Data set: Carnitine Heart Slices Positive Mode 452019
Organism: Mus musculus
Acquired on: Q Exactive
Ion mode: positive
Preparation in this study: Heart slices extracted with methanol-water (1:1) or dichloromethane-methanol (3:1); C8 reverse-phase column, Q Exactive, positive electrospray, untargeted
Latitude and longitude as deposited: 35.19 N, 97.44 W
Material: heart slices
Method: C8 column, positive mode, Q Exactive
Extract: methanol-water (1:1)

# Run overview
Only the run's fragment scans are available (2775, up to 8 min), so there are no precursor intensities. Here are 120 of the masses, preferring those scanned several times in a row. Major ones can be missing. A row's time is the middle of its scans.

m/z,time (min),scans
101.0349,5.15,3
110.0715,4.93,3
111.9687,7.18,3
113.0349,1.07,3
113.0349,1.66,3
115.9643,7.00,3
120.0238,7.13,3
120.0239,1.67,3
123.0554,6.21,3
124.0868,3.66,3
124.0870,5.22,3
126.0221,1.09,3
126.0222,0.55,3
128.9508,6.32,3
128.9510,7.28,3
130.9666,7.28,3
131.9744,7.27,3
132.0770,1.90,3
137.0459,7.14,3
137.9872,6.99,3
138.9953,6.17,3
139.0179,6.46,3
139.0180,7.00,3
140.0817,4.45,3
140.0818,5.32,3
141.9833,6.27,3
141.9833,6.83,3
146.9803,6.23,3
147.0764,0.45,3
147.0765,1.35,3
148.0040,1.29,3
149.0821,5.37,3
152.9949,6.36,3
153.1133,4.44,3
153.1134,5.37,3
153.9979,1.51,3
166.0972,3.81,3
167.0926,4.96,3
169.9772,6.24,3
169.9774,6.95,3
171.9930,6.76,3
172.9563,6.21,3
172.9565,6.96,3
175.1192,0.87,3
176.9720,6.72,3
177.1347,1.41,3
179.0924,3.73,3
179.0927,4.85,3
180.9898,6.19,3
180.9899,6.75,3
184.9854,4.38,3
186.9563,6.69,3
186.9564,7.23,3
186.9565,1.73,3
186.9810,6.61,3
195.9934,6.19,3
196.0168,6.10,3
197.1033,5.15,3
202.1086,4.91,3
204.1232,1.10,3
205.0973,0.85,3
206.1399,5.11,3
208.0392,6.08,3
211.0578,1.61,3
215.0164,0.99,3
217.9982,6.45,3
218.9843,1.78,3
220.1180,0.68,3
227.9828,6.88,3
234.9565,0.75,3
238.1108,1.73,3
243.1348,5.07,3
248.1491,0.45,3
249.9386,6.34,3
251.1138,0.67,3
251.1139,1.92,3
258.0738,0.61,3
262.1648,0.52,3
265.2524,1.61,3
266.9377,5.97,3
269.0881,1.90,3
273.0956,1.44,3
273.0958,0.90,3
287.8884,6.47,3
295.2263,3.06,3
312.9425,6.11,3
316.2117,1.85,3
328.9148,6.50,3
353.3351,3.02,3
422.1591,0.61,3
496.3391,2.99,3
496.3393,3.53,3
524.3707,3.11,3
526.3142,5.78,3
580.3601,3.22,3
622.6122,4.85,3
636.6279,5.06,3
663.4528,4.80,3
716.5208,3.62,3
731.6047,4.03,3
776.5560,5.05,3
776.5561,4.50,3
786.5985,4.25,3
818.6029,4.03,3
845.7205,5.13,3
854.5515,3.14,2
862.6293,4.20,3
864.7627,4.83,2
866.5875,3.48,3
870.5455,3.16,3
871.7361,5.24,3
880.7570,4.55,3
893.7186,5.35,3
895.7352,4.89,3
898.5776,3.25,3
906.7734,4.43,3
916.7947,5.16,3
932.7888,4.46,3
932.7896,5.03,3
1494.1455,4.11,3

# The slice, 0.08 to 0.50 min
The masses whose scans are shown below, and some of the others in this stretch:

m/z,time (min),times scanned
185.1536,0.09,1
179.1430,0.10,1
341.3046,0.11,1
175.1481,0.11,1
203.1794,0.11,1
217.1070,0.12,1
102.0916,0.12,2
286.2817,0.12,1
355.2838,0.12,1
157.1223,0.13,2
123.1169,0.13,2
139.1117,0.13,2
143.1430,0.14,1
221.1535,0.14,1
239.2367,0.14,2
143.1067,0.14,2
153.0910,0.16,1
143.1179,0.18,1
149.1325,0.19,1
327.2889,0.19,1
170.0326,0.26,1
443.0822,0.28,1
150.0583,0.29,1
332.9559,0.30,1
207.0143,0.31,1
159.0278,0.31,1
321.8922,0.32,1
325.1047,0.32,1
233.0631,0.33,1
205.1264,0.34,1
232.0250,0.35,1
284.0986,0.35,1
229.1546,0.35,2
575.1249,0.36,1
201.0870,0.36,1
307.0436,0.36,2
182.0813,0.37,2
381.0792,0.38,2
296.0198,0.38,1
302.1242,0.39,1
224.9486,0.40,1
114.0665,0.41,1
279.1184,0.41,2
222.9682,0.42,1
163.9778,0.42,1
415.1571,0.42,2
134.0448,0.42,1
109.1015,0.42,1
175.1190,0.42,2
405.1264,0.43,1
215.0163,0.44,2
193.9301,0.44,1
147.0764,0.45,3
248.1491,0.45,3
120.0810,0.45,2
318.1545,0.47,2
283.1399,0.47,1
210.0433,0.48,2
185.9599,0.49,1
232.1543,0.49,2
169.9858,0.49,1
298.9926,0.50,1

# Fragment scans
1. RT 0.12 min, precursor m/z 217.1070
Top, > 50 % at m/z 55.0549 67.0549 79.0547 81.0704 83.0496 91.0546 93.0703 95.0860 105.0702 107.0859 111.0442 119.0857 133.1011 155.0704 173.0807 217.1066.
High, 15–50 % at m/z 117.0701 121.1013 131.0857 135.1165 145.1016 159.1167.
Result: Losses from the precursor: C6H10O5 to 55.0549. Tentatively Lactone G (AA-DEG), O=C1CCCCC(=O)OCCOCCO1 or a related isomer (C10H16O5, [M+H]+). A better scan would help confirm this. Estimated probability 0.58.
Structure candidates, most likely first:
  Lactone G (AA-DEG), O=C1CCCCC(=O)OCCOCCO1 as [M+H]+: 25%
  bis(2-hydroxyethyl) hexanedioate, O=C(CCCCC(=O)OCCO)OCCO as [M+H-H2O]+: 11%
  none of these: 64%

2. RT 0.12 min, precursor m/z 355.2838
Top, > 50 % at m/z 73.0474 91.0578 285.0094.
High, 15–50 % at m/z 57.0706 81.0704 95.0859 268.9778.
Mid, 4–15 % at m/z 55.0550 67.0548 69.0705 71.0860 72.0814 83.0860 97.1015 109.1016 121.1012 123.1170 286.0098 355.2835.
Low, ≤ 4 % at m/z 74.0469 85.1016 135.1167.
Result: Fragment formulas: 95.0859 C7H11+, 81.0704 C6H9+, 57.0706 C4H9+. C21H39O4+; most likely C21H38O4 as [M+H]+. No structure assigned. Some main peaks are unassigned, so the spectrum may be mixed.

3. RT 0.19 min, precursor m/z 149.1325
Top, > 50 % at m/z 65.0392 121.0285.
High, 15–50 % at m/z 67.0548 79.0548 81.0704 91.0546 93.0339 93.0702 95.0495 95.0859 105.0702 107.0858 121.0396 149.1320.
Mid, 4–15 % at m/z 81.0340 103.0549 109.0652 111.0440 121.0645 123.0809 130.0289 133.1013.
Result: Losses from the precursor: C3H6 to 107.0858, C4H8 to 93.0702, C5H8 to 81.0704. Assigned ions: 81.0704 C6H9+, 65.0392 C5H5+. Composition C11H17+; not identified further. Estimated probability 1.00.

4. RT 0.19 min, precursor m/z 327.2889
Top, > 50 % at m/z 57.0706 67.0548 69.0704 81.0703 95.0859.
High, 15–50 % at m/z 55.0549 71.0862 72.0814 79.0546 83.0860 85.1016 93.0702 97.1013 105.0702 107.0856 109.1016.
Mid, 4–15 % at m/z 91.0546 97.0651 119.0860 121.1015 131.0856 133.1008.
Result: Tentative composition C20H39O3+. Estimated probability 0.71.

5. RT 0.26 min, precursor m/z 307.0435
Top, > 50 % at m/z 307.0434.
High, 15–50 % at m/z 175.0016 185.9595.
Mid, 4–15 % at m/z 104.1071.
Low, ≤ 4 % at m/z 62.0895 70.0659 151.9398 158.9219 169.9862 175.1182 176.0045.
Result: Losses from the precursor: C5H8O4 to 175.0016. [M+K]+ of C10H12N4O5, probably Inosine, O=c1nc[nH]c2c1ncn2C1OC(CO)C(O)C1O. Another ion of the same compound would help confirm this. Estimated probability 0.74.

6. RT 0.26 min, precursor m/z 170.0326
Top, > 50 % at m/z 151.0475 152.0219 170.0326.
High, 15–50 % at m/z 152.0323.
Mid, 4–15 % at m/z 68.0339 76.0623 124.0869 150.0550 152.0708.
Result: Losses from the precursor: H2O to 152.0219. [M+K]+ of C4H9N3O2, probably Creatine, CN(CC(=O)O)C(=N)N. Estimated probability 0.73. Likely class: Carboxylic acids and derivatives. Another ion of the same compound would help confirm this.

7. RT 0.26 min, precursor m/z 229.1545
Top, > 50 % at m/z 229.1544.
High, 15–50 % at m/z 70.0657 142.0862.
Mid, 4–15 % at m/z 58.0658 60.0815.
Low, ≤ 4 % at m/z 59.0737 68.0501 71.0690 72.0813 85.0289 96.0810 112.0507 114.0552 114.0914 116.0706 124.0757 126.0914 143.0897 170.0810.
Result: [M]+ of C11H21N2O3, probably Tmap, CC(C(=O)N1CCCC1C(=O)[O-])[N+](C)(C)C. Estimated probability 0.70. Likely class: Carboxylic acids and derivatives.
Structure candidates for C11H20N2O3 [M]+, most likely first:
  Tmap, CC(C(=O)N1CCCC1C(=O)[O-])[N+](C)(C)C: 70%
  none of these: 30%

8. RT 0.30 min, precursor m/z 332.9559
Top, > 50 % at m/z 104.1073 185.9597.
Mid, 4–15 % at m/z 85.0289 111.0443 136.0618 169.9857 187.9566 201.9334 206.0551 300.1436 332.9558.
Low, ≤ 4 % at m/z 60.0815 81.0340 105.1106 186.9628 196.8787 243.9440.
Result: By mass alone: 104.1073 C5H14NO+, 85.0289 C4H5O2+. Possible markers: 104.1073 (choline). No confident formula. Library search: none.

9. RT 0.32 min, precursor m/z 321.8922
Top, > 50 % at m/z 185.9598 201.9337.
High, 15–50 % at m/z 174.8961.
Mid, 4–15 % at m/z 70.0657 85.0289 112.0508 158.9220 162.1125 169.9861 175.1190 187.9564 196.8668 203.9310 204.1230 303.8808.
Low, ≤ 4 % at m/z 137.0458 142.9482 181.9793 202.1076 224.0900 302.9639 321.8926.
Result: Likely inorganic or metal-containing ion. Estimated probability 0.80.

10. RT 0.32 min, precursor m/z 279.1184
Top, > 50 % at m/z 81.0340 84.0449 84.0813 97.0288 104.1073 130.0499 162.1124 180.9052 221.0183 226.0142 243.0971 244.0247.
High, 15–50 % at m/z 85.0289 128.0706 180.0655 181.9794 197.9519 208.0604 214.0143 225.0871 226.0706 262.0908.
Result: Losses from the precursor: 3 H2O to 225.0871. By mass alone: 130.0499 C5H8NO3+, 104.1073 C5H14NO+, 84.0813 C5H10N+, 84.0449 C4H6NO+, 81.0340 C5H5O+. Possible markers: 104.1073 (choline), 84.0813 (lysine or pipecolate immonium), 84.0449 (glutamate or glutamine fragment). No confident formula. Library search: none.

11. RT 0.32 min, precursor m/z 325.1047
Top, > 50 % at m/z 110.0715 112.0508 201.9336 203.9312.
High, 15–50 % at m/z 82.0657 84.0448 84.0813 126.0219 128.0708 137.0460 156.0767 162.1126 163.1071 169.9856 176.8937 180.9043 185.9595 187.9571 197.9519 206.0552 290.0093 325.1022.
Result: By mass alone: 156.0767 C6H10N3O2+, 128.0708 C6H10NO2+, 112.0508 C4H6N3O+, 110.0715 C5H8N3+, 84.0813 C5H10N+. Possible markers: 110.0715 (histidine immonium), 84.0813 (lysine or pipecolate immonium). No confident formula. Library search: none.

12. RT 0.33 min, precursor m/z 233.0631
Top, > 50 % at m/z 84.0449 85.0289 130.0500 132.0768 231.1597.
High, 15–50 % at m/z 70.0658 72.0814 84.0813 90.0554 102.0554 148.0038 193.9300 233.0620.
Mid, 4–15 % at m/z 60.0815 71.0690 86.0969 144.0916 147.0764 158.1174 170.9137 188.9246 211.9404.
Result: By mass alone: 130.0500 C5H8NO3+, 102.0554 C4H8NO2+, 90.0554 C3H8NO2+, 84.0449 C4H6NO+, 70.0658 C4H8N+. Possible markers: 84.0449 (glutamate or glutamine fragment), 70.0658 (proline immonium). No confident formula. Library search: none.

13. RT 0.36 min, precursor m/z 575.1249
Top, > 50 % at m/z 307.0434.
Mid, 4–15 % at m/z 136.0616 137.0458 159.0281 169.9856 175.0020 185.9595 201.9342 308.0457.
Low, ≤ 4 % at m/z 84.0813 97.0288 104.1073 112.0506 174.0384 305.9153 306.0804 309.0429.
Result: Comes out with scan 5, and the two masses fit one molecule, C10H12N4O5, as [M+K]+ there and [2M+K]+ here. Going by this scan only: No confident formula. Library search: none.

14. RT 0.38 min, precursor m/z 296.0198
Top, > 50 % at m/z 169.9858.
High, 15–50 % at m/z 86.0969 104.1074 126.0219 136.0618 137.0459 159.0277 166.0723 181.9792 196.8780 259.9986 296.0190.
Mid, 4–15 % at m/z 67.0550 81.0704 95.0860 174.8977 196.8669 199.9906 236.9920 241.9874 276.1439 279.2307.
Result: By mass alone: 95.0860 C7H11+, 86.0969 C5H12N+, 81.0704 C6H9+, 67.0550 C5H7+. Possible markers: 86.0969 (leucine or isoleucine immonium). No confident formula. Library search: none.

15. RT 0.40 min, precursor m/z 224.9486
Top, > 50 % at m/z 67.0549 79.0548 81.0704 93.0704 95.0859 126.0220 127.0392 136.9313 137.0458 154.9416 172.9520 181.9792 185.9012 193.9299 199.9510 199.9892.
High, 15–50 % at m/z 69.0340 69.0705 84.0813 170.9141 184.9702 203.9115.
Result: Likely inorganic or metal-containing ion. Estimated probability 0.80.

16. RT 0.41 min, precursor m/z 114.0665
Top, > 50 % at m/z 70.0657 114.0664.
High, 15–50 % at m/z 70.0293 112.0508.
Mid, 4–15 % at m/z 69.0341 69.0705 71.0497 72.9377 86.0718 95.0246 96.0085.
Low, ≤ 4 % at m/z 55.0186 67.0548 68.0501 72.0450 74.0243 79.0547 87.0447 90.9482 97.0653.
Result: Losses from the precursor: CO to 86.0718. C4H8N3O+; most likely C4H7N3O as [M+H]+. No structure assigned.

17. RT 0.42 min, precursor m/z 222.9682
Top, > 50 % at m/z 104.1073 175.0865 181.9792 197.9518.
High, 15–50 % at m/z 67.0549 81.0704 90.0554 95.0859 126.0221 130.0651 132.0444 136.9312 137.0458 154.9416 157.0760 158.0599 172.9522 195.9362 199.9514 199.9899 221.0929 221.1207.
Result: No confident formula. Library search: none.

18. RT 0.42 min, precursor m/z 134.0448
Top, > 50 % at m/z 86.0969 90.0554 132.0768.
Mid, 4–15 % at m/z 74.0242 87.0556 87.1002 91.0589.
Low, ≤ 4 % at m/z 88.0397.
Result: Losses from the precursor: CO2 to 90.0554. C4H8NO4+; most likely C4H7NO4 as [M+H]+. No structure assigned. Some main peaks are unassigned, so the spectrum may be mixed.

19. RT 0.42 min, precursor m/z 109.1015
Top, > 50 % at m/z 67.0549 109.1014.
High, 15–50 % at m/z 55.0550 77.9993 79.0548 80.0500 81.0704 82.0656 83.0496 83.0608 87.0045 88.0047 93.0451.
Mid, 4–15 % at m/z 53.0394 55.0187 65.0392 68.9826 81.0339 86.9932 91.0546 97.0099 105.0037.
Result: Losses from the precursor: C2H4 to 81.0704, C3H6 to 67.0549, C4H8 to 53.0394. Assigned ions: 81.0704 C6H9+, 79.0548 C6H7+, 67.0549 C5H7+. Composition C8H13+; not identified further.

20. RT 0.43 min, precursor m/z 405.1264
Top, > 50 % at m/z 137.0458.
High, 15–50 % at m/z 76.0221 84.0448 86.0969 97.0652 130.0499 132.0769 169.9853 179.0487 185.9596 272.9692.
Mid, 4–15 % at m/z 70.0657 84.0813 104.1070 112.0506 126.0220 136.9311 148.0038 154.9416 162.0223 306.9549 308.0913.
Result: By mass alone: 130.0499 C5H8NO3+, 97.0652 C6H9O+, 86.0969 C5H12N+, 84.0813 C5H10N+, 84.0448 C4H6NO+. Possible markers: 86.0969 (leucine or isoleucine immonium), 84.0448 (glutamate or glutamine fragment). No confident formula. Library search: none.

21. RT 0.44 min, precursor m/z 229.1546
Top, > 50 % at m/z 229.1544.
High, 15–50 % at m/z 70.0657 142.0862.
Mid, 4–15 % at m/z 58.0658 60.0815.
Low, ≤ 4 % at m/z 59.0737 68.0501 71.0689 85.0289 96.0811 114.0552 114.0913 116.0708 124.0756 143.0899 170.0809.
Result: [M]+ of C11H21N2O3, probably Tmap, CC(C(=O)N1CCCC1C(=O)[O-])[N+](C)(C)C. Estimated probability 0.70. Likely class: Carboxylic acids and derivatives.
Structure candidates for C11H20N2O3 [M]+, most likely first:
  Tmap, CC(C(=O)N1CCCC1C(=O)[O-])[N+](C)(C)C: 70%
  none of these: 30%

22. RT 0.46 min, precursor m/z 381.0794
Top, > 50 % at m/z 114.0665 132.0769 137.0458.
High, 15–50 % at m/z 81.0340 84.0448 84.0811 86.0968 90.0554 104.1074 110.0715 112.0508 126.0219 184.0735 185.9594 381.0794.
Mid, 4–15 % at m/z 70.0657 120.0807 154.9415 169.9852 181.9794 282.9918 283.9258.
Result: By mass alone: 114.0665 C4H8N3O+, 112.0508 C4H6N3O+, 104.1074 C5H14NO+, 90.0554 C3H8NO2+, 86.0968 C5H12N+. Possible markers: 104.1074 (choline). Ranked ion formulas (unconfirmed): C14H17N6O3S2+, score 0.16; C11H18N4O9P+, score 0.15. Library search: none.

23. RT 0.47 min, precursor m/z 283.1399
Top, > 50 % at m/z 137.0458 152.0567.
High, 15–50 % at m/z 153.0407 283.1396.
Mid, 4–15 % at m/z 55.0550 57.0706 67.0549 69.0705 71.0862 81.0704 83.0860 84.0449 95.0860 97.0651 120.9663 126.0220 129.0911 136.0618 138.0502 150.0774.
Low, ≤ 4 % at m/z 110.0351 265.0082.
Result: By mass alone: 81.0704 C6H9+, 69.0705 C5H9+, 57.0706 C4H9+, 55.0550 C4H7+. No confident formula. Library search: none.

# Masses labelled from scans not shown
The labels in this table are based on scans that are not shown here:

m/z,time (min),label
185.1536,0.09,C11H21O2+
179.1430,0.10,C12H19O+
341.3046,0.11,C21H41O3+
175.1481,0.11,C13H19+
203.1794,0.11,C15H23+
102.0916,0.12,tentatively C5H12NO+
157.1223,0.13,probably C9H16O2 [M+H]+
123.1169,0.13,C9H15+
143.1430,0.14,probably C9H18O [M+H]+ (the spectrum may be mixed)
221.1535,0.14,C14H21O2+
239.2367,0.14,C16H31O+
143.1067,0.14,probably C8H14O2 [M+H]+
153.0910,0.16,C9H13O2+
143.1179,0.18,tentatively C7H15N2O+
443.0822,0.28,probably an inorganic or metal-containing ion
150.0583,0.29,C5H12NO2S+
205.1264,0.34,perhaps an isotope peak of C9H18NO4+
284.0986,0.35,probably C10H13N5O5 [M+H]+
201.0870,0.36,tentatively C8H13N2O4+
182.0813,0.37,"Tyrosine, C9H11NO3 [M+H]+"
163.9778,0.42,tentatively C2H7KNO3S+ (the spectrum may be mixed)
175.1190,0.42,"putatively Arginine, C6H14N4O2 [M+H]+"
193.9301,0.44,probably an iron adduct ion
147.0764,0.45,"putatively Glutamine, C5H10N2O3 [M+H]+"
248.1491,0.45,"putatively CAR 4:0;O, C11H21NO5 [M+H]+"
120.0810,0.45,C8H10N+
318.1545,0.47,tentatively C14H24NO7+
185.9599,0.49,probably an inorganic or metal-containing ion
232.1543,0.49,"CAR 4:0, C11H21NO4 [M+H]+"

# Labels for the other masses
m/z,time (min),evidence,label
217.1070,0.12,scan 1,"tentatively Lactone G (AA-DEG) or an isomer, C10H16O5 [M+H]+, usually a lab contaminant"
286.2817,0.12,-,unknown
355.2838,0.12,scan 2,probably C21H38O4 [M+H]+ (the spectrum may be mixed)
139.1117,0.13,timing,probably [M+H-H2O]+ of the molecule that gives 157.1223 (C9H16O2)
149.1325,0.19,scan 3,C11H17+
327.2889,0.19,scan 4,tentatively C20H39O3+
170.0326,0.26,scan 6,"likely Creatine, C4H9N3O2 [M+K]+"
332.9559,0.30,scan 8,unknown
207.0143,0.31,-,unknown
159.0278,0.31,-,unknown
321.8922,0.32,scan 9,probably an inorganic or metal-containing ion
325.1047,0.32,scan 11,unknown
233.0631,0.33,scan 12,unknown
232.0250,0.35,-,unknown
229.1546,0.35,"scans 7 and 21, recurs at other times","likely Tmap, C11H21N2O3 [M]+ (perhaps background, or a peak's tail)"
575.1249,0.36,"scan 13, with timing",probably [2M+K]+ of the molecule that gives 307.0436 (likely Inosine)
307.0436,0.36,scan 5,"likely Inosine, C10H12N4O5 [M+K]+"
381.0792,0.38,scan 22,unknown
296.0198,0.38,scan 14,unknown
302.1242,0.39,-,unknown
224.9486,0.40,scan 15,probably an inorganic or metal-containing ion
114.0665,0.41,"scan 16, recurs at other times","probably C4H7N3O [M+H]+ (perhaps background, or a peak's tail)"
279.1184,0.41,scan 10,unknown
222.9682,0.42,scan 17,unknown
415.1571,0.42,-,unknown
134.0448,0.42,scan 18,probably C4H7NO4 [M+H]+ (the spectrum may be mixed)
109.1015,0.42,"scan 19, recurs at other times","probably C8H13+ (perhaps background, or a peak's tail)"
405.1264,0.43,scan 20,unknown
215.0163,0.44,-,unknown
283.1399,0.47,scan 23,unknown
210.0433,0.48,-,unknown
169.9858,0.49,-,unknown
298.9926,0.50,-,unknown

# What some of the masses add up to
- At 0.13 min, 2 masses probably come from one molecule, C9H16O2: 157.1223 [M+H]+ and 139.1117 [M+H-H2O]+.
- At 0.36 min, 2 masses probably come from one molecule, likely Inosine (C10H12N4O5): 307.0436 [M+K]+ and 575.1249 [2M+K]+.